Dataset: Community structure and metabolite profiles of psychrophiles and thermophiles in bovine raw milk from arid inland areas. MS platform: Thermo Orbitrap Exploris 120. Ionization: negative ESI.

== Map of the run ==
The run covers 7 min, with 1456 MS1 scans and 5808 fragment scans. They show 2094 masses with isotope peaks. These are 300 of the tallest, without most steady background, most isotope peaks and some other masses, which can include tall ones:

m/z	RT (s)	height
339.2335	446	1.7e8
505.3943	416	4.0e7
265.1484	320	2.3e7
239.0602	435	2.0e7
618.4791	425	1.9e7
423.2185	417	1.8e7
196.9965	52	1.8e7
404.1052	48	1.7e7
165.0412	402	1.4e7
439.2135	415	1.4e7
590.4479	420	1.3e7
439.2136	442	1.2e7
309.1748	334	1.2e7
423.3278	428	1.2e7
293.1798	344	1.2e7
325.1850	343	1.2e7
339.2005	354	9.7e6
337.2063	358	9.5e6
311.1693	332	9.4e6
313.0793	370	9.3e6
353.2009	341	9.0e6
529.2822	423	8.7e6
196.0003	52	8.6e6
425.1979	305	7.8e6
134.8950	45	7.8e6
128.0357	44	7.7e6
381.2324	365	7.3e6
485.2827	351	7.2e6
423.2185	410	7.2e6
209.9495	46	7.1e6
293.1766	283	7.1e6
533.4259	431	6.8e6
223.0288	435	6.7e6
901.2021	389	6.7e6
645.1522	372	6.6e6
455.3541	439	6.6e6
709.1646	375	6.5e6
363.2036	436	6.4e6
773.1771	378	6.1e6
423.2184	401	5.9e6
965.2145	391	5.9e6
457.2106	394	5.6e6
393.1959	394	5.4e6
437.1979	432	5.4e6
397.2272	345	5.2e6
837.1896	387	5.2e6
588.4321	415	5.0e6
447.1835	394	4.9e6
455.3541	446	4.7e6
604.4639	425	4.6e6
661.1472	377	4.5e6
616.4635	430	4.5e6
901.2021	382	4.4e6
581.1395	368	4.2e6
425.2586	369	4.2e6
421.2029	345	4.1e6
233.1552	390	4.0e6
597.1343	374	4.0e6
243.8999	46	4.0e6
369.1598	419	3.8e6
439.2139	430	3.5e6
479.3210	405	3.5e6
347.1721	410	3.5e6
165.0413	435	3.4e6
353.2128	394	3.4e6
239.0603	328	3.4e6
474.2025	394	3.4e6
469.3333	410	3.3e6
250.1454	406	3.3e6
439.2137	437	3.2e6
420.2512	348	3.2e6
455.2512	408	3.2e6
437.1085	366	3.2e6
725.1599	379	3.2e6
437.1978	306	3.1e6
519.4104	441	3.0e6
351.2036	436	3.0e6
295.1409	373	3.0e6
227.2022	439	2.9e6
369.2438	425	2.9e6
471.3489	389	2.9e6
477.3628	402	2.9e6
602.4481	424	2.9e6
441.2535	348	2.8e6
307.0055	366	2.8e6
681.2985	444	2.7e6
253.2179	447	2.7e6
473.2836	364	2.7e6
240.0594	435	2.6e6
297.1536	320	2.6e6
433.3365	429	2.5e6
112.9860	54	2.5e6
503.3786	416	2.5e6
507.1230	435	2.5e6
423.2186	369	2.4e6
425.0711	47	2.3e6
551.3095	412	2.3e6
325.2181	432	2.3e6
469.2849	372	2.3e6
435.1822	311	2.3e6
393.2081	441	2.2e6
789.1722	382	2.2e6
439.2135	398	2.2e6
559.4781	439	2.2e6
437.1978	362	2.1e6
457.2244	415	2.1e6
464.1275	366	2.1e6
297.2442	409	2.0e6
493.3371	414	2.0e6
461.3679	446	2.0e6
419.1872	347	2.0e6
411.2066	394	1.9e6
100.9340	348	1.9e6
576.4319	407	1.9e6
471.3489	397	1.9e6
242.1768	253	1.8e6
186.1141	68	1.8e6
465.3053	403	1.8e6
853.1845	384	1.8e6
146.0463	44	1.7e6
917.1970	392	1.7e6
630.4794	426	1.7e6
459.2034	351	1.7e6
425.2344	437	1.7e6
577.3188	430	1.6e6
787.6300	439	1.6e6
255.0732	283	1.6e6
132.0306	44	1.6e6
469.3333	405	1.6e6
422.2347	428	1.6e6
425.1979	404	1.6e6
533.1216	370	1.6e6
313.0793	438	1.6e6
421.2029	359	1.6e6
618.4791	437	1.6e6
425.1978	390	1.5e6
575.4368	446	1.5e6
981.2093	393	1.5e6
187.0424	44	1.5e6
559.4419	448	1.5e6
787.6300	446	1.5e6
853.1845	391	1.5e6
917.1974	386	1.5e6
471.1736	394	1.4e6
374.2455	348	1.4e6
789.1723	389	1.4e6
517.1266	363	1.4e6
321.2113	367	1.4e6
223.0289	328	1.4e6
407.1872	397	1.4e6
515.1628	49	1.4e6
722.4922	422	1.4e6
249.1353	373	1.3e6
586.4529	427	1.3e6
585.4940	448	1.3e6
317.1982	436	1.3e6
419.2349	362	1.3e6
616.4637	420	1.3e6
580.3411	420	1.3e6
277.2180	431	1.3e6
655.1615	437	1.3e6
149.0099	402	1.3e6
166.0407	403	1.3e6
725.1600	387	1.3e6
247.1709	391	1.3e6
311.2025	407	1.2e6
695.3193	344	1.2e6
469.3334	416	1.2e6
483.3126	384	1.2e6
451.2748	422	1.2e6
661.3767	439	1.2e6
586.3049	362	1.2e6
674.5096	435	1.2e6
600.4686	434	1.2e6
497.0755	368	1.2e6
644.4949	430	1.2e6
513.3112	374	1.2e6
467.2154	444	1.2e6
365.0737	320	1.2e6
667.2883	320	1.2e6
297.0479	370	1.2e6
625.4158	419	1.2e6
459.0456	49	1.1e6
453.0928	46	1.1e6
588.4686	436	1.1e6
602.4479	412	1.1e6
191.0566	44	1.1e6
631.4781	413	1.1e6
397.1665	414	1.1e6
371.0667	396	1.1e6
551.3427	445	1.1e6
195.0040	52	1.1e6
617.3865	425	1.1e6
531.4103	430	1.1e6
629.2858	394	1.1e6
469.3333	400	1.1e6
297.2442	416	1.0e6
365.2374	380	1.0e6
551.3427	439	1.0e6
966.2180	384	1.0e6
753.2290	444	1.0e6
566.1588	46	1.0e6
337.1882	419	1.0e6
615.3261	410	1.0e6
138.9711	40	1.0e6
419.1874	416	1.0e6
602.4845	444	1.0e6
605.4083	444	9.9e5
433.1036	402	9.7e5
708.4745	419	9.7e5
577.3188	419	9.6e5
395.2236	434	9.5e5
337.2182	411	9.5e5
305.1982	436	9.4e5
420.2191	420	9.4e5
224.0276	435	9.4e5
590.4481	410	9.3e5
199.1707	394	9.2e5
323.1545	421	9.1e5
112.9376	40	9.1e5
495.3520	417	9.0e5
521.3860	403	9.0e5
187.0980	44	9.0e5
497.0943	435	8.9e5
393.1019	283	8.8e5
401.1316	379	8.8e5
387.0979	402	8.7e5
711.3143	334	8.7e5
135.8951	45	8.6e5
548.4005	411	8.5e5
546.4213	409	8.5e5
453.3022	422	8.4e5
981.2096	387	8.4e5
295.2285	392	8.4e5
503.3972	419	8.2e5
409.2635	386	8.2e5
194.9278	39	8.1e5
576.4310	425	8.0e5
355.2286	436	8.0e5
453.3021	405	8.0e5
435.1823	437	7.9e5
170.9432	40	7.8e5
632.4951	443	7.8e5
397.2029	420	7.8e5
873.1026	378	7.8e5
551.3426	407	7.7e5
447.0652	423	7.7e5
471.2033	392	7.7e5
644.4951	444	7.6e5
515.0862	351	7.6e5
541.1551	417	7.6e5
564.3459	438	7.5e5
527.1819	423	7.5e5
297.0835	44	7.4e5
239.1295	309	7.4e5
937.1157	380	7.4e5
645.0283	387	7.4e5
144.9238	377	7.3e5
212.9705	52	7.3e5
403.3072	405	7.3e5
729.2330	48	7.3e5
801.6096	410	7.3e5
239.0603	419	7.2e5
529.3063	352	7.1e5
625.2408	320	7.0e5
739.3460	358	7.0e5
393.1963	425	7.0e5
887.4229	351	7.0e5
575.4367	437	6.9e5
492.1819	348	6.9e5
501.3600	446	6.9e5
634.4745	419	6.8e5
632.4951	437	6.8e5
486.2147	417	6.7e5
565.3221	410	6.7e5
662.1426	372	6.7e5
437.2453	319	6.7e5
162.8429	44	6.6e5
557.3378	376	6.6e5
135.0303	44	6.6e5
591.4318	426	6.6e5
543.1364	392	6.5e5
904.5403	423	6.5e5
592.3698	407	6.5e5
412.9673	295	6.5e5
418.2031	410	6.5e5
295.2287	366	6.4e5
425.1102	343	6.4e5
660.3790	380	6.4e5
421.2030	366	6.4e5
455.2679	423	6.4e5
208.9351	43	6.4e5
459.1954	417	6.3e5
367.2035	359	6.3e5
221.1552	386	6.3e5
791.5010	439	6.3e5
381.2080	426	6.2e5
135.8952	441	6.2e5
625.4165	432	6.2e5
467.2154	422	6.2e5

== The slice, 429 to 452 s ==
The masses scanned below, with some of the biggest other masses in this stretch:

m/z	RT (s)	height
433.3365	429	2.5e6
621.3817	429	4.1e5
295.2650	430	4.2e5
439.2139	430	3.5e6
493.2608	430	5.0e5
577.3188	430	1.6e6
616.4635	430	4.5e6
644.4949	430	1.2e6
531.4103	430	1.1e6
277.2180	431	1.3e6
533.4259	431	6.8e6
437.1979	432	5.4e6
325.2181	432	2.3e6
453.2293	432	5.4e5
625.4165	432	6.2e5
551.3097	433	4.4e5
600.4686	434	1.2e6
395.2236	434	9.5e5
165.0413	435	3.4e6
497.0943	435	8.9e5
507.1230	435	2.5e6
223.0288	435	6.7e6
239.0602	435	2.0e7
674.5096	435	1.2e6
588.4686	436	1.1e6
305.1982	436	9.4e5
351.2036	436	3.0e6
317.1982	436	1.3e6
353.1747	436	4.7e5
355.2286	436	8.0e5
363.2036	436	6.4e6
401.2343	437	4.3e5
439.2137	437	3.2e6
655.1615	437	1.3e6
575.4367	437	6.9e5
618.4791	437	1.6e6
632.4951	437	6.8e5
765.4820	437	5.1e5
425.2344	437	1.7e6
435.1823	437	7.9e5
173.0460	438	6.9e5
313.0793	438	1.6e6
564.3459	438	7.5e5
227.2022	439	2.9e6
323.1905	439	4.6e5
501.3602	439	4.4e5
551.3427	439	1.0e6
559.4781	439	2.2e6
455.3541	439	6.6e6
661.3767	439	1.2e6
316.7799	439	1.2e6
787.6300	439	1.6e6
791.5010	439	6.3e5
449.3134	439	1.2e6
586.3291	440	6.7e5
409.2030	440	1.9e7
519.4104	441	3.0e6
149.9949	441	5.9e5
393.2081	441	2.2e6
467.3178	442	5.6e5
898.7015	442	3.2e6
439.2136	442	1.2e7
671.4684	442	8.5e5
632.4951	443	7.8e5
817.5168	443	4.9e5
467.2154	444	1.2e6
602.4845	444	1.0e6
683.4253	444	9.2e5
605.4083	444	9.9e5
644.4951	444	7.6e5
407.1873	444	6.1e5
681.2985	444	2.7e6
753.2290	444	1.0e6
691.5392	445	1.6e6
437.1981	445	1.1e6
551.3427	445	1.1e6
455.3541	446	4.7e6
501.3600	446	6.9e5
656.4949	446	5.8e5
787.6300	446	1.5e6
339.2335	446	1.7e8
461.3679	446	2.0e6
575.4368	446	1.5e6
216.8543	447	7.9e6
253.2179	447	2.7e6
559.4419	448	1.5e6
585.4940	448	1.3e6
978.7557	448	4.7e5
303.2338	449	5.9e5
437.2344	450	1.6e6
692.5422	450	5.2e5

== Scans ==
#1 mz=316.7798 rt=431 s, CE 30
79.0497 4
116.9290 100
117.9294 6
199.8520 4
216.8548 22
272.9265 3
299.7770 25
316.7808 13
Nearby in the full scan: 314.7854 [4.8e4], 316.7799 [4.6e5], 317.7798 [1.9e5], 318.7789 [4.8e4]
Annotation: Likely inorganic or metal-containing ion.

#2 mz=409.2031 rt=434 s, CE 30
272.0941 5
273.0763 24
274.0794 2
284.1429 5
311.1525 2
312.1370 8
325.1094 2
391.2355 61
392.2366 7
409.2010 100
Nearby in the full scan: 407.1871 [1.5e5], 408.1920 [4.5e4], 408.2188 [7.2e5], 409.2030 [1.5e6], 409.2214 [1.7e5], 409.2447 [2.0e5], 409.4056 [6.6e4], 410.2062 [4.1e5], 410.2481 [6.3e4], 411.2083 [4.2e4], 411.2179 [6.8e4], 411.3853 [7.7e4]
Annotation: Ion formula probably C25H29O5-.

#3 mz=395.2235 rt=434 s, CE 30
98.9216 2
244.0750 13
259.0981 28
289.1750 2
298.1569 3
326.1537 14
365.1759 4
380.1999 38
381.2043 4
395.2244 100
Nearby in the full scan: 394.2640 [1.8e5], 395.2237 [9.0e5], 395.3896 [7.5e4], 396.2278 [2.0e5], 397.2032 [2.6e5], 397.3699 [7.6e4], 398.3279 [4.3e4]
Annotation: Ion formula probably C25H31O4-.
Peak assignments: m/z 244.0750 C14H12O4-• | m/z 259.0981 C15H15O4- | m/z 326.1537 C20H22O4-• | m/z 365.1759 C23H25O4- (C2H6 lost) | m/z 380.1999 C24H28O4-• | m/z 395.2244 C25H31O4- precursor

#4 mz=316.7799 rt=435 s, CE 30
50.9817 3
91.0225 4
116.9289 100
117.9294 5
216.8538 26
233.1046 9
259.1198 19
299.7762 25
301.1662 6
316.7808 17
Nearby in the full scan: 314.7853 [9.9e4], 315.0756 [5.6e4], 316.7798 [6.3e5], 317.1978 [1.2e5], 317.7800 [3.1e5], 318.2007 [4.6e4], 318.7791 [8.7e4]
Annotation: Likely inorganic or metal-containing ion.

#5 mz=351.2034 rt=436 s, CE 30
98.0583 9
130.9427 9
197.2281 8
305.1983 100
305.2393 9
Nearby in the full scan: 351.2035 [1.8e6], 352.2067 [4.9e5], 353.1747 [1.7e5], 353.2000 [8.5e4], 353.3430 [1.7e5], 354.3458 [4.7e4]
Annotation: Ion formula C16H31O8-; adduct and structure open.
Peak assignments: m/z 305.1983 C15H29O6- (CH2O2 lost)

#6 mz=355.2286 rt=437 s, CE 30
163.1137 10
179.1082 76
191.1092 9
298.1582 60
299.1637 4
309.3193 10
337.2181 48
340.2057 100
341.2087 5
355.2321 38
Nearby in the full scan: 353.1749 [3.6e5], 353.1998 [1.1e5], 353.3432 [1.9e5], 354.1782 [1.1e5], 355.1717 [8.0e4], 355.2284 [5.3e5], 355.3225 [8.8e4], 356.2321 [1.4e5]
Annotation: Likely formula C23H32O3 ([M-H]-, ion C23H31O3-). Likely class: Benzene and substituted derivatives.
Peak assignments: m/z 163.1137 C11H15O- | m/z 179.1082 C11H15O2- | m/z 191.1092 C12H15O2- | m/z 298.1582 C19H22O3-• | m/z 337.2181 C23H29O2- (H2O lost) | m/z 340.2057 C22H28O3-• | m/z 355.2321 C23H31O3- precursor

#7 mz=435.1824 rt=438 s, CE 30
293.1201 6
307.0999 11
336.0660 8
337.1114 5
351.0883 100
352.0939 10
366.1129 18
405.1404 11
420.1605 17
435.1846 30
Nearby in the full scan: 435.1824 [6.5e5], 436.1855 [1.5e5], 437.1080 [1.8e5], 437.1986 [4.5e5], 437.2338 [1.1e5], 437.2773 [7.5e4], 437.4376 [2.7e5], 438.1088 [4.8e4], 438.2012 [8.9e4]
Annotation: Likely formula C26H28O6 ([M-H]-, ion C26H27O6-).
Peak assignments: m/z 293.1201 C19H17O3- | m/z 351.0883 C20H15O6- (C6H12 lost) | m/z 366.1129 C21H18O6-• | m/z 420.1605 C25H24O6-• | m/z 435.1846 C26H27O6- precursor
Candidates for C26H28O6 [M-H]-, with the chance of each: 3-Methoxyterprenin, COc1cc(-c2c(OC)cc(-c3ccc(O)cc3)c(OC)c2O)ccc1OCC=C(C)C (0.18) | COc1cc(-c2ccc(O)cc2)c(OC)c(O)c1-c1cc(C)c(OCC=C(C)C)c(O)c1 (0.11) | CCOc1c(-c2ccc(O)cc2)cc(OC)c(-c2ccc(OCC=C(C)C)c(O)c2)c1O (0.10) | COc1cc(-c2ccc(O)cc2)c(OC)c(OC)c1-c1ccc(OCC=C(C)C)c(O)c1 (0.09) | COc1cc(-c2ccc(O)cc2)c(OC)c(CO)c1-c1ccc(OCC=C(C)C)c(O)c1 (0.08) | none of these (0.44)

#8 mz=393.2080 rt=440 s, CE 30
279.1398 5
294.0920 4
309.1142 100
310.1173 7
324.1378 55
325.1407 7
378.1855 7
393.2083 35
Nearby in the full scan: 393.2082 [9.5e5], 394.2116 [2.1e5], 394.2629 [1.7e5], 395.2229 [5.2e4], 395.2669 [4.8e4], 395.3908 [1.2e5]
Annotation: Likely formula C25H30O4 ([M-H]-, ion C25H29O4-).
Peak assignments: m/z 279.1398 C19H19O2- | m/z 309.1142 C19H17O4- (C6H12 lost) | m/z 324.1378 C20H20O4-• | m/z 393.2083 C25H29O4- precursor

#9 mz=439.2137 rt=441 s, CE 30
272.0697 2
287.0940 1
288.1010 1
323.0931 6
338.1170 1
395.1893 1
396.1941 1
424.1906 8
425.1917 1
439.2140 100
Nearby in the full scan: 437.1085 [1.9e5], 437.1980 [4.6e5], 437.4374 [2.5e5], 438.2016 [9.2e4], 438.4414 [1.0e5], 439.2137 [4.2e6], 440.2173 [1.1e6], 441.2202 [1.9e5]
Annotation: Comes out with scan 8, and the two masses fit one molecule, C25H30O4, as [M-H]- there and [M+HCOO]- here. The ion is then C26H31O6-.
Peak assignments: m/z 272.0697 C15H12O5-• | m/z 287.0940 C16H15O5- | m/z 323.0931 C19H15O5- | m/z 424.1906 C25H28O6-• | m/z 439.2140 C26H31O6- precursor

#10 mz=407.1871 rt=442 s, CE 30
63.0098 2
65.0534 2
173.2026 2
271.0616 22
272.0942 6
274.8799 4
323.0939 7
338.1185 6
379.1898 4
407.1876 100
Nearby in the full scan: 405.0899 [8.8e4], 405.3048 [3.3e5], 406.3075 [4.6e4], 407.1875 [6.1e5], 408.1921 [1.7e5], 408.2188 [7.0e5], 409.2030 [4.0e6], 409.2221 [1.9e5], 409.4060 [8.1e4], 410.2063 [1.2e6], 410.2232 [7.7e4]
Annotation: Likely formula C25H28O5 ([M-H]-, ion C25H27O5-).
Peak assignments: m/z 63.0098 CH3O3- | m/z 271.0616 C15H11O5- | m/z 323.0939 C19H15O5- (C6H12 lost) | m/z 407.1876 C25H27O5- precursor

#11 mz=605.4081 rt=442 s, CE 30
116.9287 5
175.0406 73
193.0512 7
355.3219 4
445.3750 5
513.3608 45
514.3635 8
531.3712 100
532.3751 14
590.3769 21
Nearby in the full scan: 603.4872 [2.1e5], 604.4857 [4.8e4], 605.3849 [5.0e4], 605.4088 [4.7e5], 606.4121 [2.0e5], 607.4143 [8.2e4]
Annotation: Ion formula C35H57O8-; adduct and structure open.
Peak assignments: m/z 175.0406 C10H7O3- | m/z 193.0512 C10H9O4- | m/z 355.3219 C22H43O3- | m/z 513.3608 C32H49O5- (C3H8O3 lost) | m/z 531.3712 C32H51O6- (C3H6O2 lost)

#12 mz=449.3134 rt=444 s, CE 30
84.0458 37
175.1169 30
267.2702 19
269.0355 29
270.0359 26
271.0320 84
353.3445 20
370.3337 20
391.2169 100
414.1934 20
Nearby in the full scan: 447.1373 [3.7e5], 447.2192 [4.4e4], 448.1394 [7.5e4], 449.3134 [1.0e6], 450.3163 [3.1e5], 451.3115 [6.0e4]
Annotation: No confident match or formula.

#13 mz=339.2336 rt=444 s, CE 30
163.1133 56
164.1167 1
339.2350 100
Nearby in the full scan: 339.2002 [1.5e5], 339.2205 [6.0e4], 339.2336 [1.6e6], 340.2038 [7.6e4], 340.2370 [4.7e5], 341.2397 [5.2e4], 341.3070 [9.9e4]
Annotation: Likely 2,2`-Methylenebis(6-tert-butyl-p-cresol), Cc1cc(Cc2cc(C)cc(C(C)(C)C)c2O)c(O)c(C(C)(C)C)c1 (C23H32O2, [M-H]-).
Peak assignments: m/z 163.1133 C11H15O- (*c1cc(C)cc(C(C)(C)C)c1O) | m/z 339.2350 C23H31O2- precursor
Candidates for C23H32O2 [M-H]-, with the chance of each: 2,2`-Methylenebis(6-tert-butyl-p-cresol), Cc1cc(Cc2cc(C)cc(C(C)(C)C)c2O)c(O)c(C(C)(C)C)c1 (0.88) | none of these (0.12)

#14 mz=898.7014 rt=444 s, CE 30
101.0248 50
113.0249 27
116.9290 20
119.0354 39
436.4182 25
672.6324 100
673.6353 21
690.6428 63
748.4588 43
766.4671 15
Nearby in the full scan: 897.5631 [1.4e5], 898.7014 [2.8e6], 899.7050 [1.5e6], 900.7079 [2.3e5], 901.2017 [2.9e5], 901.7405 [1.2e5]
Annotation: Ion formula C51H96NO11-; adduct and structure open. Likely class: Sphingolipids.
Peak assignments: m/z 101.0248 C4H5O3- | m/z 113.0249 C5H5O3- | m/z 119.0354 C4H7O4- | m/z 436.4182 C28H54NO2- | m/z 672.6324 C44H82NO3- | m/z 690.6428 C44H84NO4-

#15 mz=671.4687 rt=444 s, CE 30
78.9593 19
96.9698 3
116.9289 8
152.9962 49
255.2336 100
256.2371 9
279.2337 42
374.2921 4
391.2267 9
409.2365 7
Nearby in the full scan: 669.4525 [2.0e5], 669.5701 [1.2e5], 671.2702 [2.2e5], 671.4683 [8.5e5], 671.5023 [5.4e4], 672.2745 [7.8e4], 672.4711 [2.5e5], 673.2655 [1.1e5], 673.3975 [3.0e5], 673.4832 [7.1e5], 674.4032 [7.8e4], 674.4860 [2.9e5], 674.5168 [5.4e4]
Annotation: Lipid: PA 16:0_18:2 (C37H69O8P, [M-H]-).
Peak assignments: m/z 78.9593 O3P- | m/z 152.9962 C3H6O5P- | m/z 255.2336 C16H31O2- | m/z 279.2337 C18H31O2- | m/z 391.2267 C19H36O6P- | m/z 409.2365 C19H38O7P-

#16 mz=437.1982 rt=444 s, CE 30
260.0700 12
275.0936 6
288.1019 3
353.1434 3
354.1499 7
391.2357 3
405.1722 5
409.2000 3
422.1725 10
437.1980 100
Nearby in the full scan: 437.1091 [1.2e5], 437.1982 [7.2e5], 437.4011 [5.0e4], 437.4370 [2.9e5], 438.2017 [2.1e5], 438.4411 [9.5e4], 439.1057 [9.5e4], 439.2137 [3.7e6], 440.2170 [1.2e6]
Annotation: Ion formula probably C26H29O6-.
Peak assignments: m/z 260.0700 C14H12O5-• | m/z 275.0936 C15H15O5- | m/z 288.1019 C16H16O5-• | m/z 354.1499 C21H22O5-• | m/z 405.1722 C25H25O5- (CH4O lost) | m/z 437.1980 C26H29O6- precursor
Candidates for C26H30O6 [M-H]-, with the chance of each: COc1c(CC=C(C)C)cc(C2CC(=O)c3c(O)cc(O)cc3O2)c(CC=C(C)C)c1O (0.14) | Kenganthranol C, COC1c2c(CC=C(C)C)c(C)cc(O)c2C(=O)c2c(O)cc3c(c21)CC(C(C)(C)O)O3 (0.06) | C=CC(C)(C)c1cc(C2COc3c(cc4c(c3O)OC(C)(C)C=C4)C2)c(O)c(O)c1OC (0.04) | none of these (0.76)

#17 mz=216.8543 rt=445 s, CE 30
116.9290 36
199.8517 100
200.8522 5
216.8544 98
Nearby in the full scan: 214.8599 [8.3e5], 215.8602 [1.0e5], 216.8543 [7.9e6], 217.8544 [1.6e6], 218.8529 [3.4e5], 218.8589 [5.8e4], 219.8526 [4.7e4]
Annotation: Likely inorganic or metal-containing ion.

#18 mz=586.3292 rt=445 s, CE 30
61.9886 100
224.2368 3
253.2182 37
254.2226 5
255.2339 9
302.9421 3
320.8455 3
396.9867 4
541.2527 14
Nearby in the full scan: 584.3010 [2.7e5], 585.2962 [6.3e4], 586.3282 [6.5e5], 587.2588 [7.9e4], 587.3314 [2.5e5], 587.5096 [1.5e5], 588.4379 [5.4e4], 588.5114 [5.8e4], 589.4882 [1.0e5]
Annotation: Formula candidates: C35H44N3O5-, score 0.27.

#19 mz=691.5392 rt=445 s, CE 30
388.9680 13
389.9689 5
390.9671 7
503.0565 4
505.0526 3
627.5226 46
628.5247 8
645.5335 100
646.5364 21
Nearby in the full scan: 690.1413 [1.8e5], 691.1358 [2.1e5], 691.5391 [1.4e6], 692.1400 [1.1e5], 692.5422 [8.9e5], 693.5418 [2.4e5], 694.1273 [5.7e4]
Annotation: Likely inorganic or metal-containing ion.

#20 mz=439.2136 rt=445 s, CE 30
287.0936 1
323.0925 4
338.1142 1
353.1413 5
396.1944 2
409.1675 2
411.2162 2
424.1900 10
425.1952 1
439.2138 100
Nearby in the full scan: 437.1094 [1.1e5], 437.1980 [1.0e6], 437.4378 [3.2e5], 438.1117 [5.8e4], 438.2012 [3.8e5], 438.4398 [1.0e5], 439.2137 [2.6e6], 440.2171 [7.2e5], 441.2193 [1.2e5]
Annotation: Comes out with scan 8, and together they fit one molecule, C25H30O4, as [M-H]- there and [M+HCOO]- here. That would make the ion C26H31O6-.
Peak assignments: m/z 287.0936 C16H15O5- | m/z 323.0925 C19H15O5- | m/z 353.1413 C21H21O5- (C5H10O lost) | m/z 396.1944 C24H28O5-• | m/z 409.1675 C24H25O6- (C2H6 lost) | m/z 424.1900 C25H28O6-• | m/z 439.2138 C26H31O6- precursor

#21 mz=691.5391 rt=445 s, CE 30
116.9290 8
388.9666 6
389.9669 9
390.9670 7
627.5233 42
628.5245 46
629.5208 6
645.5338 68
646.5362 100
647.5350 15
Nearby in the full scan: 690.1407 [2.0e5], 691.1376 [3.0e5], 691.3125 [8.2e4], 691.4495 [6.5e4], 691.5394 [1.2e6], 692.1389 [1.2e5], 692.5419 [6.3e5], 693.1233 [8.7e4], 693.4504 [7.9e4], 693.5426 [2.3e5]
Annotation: Likely inorganic or metal-containing ion. A better scan would help confirm this.

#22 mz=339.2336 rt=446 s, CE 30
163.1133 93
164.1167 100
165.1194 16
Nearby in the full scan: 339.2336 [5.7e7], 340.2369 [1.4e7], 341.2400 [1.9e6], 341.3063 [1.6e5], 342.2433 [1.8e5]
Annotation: Likely 2,2`-Methylenebis(6-tert-butyl-p-cresol), Cc1cc(Cc2cc(C)cc(C(C)(C)C)c2O)c(O)c(C(C)(C)C)c1 (C23H32O2, [M-H]-). Much of the strong signal is not assigned to this ion.

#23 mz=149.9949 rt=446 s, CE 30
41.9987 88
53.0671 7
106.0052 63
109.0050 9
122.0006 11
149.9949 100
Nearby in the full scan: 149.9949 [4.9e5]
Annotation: Likely formula C5HN3O3 ([M-H]-, ion C5N3O3-).

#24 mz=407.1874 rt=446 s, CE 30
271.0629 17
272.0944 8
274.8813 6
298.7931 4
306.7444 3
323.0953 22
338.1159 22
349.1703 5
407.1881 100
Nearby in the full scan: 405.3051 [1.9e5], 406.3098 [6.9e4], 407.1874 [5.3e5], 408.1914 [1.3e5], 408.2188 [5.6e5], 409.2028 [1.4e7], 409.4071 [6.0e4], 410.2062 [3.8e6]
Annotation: Ion formula probably C25H27O5-. A better scan would help confirm this.

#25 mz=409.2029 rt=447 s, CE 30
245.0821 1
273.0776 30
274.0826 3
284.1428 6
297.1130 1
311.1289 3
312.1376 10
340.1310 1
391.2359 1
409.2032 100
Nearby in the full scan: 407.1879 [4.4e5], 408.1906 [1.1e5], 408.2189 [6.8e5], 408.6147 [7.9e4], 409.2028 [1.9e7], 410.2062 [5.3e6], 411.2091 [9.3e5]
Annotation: Ion formula C25H29O5-; adduct and structure open.
Peak assignments: m/z 273.0776 C15H13O5- | m/z 284.1428 C18H20O3-• | m/z 311.1289 C19H19O4- (C6H10O lost) | m/z 312.1376 C19H20O4-• | m/z 409.2032 C25H29O5- precursor

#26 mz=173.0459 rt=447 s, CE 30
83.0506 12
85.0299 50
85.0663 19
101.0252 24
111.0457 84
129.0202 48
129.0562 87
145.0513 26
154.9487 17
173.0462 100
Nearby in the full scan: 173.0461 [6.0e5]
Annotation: Likely formula C7H10O5 ([M-H]-, ion C7H9O5-).
Peak assignments: m/z 83.0506 C5H7O- (C2H2O4 lost) | m/z 85.0299 C4H5O2- (C3H4O3 lost) | m/z 85.0663 C5H9O- (C2O4 lost) | m/z 101.0252 C4H5O3- (C3H4O2 lost) | m/z 111.0457 C6H7O2- (CH2O3 lost) | m/z 129.0202 C5H5O4- (C2H4O lost) | m/z 129.0562 C6H9O3- (CO2 lost) | m/z 145.0513 C6H9O4- (CO lost) | m/z 173.0462 C7H9O5- precursor
Candidates for C7H10O5 [M-H]-, with the chance of each: 2-Oxoheptanedioic acid, O=C(O)CCCCC(=O)C(=O)O (0.30) | C=C(C(=O)O)C(O)CCC(=O)O (in silico) (0.05) | 2-(2-oxoethyl)pentanedioic acid, O=CCC(CCC(=O)O)C(=O)O (0.04) | O=C(O)CCC1OC(=O)CC1O (in silico) (0.03) | none of these (0.58)

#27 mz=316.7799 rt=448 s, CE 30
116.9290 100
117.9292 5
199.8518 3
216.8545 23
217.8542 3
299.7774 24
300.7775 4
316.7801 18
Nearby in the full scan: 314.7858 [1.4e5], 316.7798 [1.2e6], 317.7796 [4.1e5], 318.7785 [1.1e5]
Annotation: Likely inorganic or metal-containing ion.

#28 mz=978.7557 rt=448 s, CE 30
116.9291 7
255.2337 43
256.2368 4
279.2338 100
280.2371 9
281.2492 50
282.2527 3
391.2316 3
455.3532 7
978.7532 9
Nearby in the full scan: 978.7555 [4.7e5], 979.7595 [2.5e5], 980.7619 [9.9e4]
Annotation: Likely formula C57H106NO9P ([M-H]-, ion C57H105NO9P-). Likely class: Glycerophospholipids.
Peak assignments: m/z 255.2337 C16H31O2- | m/z 279.2338 C18H31O2- | m/z 281.2492 C18H33O2- | m/z 978.7532 C57H105NO9P- precursor
Candidates for C57H106NO9P [M-H]-, with the chance of each: CCCCCC=CCC=CCCCCCCCC(=O)OC(COC(=O)CCCCCCCCCCCCCCC)COP(=O)(O)OCCNC(=O)CCCCCCCCCC=CCCCCCC (0.19) | none of these (0.81)

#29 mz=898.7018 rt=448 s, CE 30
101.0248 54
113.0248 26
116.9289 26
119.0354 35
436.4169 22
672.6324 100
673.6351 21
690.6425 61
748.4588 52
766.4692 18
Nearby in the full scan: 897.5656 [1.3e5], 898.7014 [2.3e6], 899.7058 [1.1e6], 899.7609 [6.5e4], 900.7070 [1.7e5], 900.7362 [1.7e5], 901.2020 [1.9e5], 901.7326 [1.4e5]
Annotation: Ion formula C51H96NO11-; adduct and structure open.
Peak assignments: m/z 101.0248 C4H5O3- | m/z 113.0248 C5H5O3- | m/z 119.0354 C4H7O4- | m/z 436.4169 C28H54NO2- | m/z 672.6324 C44H82NO3- | m/z 690.6425 C44H84NO4-

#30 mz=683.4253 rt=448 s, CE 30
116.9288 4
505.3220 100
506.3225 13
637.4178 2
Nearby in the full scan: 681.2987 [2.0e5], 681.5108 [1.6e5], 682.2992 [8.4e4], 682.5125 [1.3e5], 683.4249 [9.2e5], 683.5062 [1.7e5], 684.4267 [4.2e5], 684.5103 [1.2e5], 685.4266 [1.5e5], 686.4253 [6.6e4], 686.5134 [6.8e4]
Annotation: Formula candidates: C34H59N4O10-, score 0.16.

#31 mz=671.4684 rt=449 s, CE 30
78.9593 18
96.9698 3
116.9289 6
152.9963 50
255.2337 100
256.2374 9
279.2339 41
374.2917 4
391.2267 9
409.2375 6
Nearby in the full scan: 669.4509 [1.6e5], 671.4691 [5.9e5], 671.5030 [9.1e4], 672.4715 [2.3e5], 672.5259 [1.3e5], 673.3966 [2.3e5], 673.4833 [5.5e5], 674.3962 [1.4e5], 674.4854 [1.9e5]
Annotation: The fragments point to phosphatidic acid: PA 16:0_18:2, C37H69O8P, [M-H]-.
Peak assignments: m/z 78.9593 O3P- | m/z 152.9963 C3H6O5P- | m/z 255.2337 C16H31O2- | m/z 279.2339 C18H31O2- | m/z 391.2267 C19H36O6P- | m/z 409.2375 C19H38O7P-

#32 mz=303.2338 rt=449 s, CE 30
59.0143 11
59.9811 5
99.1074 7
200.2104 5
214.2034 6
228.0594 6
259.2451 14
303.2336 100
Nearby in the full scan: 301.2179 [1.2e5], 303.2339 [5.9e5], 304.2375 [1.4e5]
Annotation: Likely formula C20H32O2 ([M-H]-, ion C20H31O2-).

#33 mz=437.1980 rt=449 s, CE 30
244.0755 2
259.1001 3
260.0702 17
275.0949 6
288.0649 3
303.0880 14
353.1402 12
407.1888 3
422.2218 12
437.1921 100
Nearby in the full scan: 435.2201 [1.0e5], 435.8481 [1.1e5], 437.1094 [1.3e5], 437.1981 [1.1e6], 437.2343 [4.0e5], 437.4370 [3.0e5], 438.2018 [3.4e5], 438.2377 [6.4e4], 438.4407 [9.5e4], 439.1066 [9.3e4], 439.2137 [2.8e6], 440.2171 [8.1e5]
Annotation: Neutral losses: CH2O to 407.1888.

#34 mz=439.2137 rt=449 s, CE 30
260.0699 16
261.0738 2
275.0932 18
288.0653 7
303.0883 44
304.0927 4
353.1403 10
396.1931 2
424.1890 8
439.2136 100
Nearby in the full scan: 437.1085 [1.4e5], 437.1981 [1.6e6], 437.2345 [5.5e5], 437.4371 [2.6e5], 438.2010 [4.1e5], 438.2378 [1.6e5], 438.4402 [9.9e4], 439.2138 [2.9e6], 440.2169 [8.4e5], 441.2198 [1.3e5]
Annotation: Appears at about the same time as scan 8, and together they fit one molecule, C25H30O4, as [M-H]- there and [M+HCOO]- here. That would make the ion C26H31O6-.
Peak assignments: m/z 260.0699 C14H12O5-• | m/z 275.0932 C15H15O5- | m/z 288.0653 C15H12O6-• | m/z 303.0883 C16H15O6- | m/z 353.1403 C21H21O5- (C5H10O lost) | m/z 424.1890 C25H28O6-• | m/z 439.2136 C26H31O6- precursor
Candidates for C26H32O6 [M-H]-, with the chance of each: Marfuraquinocin D, C=C1CCCC(C)(C)C1CCC1(C)c2c(O)cc3c(c2OC1CO)C(=O)C=C(OC)C3=O (0.12) | none of these (0.88)

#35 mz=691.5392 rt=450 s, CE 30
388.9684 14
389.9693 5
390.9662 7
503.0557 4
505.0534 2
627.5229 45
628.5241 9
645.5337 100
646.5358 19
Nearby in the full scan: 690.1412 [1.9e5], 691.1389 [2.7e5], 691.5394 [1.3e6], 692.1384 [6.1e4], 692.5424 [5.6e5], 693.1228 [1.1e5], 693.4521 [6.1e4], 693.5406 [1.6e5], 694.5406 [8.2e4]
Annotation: Likely inorganic or metal-containing ion.

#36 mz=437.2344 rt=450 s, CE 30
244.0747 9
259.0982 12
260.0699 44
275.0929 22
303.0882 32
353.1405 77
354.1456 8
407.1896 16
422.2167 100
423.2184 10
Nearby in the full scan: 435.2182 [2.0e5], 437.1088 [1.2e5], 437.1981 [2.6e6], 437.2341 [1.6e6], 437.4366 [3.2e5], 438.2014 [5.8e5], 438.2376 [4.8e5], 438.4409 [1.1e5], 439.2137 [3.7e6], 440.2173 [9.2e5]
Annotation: Ion formula probably C27H33O5-. The spectrum may be mixed.

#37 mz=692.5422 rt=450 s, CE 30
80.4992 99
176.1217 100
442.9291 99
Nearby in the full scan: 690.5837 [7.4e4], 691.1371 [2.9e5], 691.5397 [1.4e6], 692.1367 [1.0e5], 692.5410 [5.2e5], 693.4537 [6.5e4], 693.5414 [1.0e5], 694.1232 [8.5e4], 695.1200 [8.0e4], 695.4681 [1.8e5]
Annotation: Likely inorganic or metal-containing ion. A better scan would help confirm this.

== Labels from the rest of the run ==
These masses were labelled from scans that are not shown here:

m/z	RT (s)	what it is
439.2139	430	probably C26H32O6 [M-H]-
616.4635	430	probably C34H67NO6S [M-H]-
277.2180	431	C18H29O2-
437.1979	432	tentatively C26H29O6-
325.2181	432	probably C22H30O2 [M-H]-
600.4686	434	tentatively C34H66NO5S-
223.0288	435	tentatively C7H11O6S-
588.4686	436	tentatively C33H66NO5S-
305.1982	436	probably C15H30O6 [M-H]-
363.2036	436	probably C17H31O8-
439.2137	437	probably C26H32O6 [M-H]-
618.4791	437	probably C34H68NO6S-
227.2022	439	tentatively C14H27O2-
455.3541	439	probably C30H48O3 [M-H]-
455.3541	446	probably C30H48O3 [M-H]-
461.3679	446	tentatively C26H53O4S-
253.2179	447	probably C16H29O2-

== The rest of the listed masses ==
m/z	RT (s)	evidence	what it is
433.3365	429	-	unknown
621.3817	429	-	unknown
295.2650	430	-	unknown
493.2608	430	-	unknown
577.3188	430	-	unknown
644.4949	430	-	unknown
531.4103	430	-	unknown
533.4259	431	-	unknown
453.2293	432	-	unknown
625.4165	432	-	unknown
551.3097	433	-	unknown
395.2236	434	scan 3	tentatively C25H31O4-
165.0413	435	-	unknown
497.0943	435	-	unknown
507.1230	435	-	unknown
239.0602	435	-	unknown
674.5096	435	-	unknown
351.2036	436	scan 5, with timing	probably [M+HCOO]- of the molecule that gives 305.1982 (C15H30O6)
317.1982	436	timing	probably [M-H]- of the molecule that gives 363.2036 (C16H30O6)
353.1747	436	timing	probably [M+Cl]- of the molecule that gives 363.2036 (C16H30O6)
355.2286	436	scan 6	probably C23H32O3 [M-H]-
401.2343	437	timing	probably [M+HCOO]- of the molecule that gives 355.2286 (C23H32O3)
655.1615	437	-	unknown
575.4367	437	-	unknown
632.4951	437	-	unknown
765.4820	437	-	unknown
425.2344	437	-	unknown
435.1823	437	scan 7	probably C26H28O6 [M-H]-
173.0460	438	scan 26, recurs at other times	probably C7H10O5 [M-H]- (perhaps background, or a peak's tail)
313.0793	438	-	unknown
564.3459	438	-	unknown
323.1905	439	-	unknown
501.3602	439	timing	probably [M+HCOO]- of the molecule that gives 455.3541 (C30H48O3)
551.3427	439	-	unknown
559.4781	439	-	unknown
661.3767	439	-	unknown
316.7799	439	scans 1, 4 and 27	probably an inorganic or metal-containing ion
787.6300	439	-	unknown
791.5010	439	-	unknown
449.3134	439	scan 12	unknown
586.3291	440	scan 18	unknown
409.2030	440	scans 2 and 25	tentatively C25H29O5-
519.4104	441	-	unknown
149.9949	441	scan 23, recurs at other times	probably C5HN3O3 [M-H]- (perhaps background, or a peak's tail)
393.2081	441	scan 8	probably C25H30O4 [M-H]-
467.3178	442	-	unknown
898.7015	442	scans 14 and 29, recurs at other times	C51H96NO11- (perhaps background, or a peak's tail)
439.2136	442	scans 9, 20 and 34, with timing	probably [M+HCOO]- of the molecule that gives 393.2081 (C25H30O4)
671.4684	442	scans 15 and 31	PA 16:0_18:2, C37H69O8P [M-H]-
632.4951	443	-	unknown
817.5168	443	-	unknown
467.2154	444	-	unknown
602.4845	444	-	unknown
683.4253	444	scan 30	unknown
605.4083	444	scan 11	C35H57O8-
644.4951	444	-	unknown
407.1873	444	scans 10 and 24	probably C25H28O5 [M-H]-
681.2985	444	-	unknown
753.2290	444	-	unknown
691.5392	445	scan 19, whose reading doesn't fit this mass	unknown
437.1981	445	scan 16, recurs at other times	tentatively C26H29O6- (perhaps background, or a peak's tail)
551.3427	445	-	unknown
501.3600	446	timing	probably [M+HCOO]- of the molecule that gives 455.3541 (C30H48O3)
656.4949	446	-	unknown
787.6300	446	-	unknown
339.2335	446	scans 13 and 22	likely 2,2`-Methylenebis(6-tert-butyl-p-cresol), C23H32O2 [M-H]-, usually a lab contaminant
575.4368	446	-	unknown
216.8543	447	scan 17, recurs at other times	probably an inorganic or metal-containing ion (perhaps background, or a peak's tail)
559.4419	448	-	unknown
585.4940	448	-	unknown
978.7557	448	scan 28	probably C57H106NO9P [M-H]-
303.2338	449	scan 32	probably C20H32O2 [M-H]-
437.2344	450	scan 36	tentatively C27H33O5- (the spectrum may be mixed)
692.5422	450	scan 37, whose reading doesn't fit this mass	unknown

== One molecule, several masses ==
- At 436 s, 2 masses probably come from one molecule, C15H30O6: 305.1982 [M-H]- and 351.2036 [M+HCOO]-.
- At 436 s, 2 masses probably come from one molecule, C23H32O3: 355.2286 [M-H]- and 401.2343 [M+HCOO]-.
- At 436 s, 3 masses probably come from one molecule, C16H30O6: 363.2036 [M+HCOO]-, 317.1982 [M-H]- and 353.1747 [M+Cl]-.
- At 439 s, 2 masses probably come from one molecule, C30H48O3: 455.3541 [M-H]- and 501.3602 [M+HCOO]-.
- At 441 s, 2 masses probably come from one molecule, C25H30O4: 393.2081 [M-H]- and 439.2136 [M+HCOO]-.
- At 446 s, 2 masses probably come from one molecule, C30H48O3: 455.3541 [M-H]- and 501.3600 [M+HCOO]-.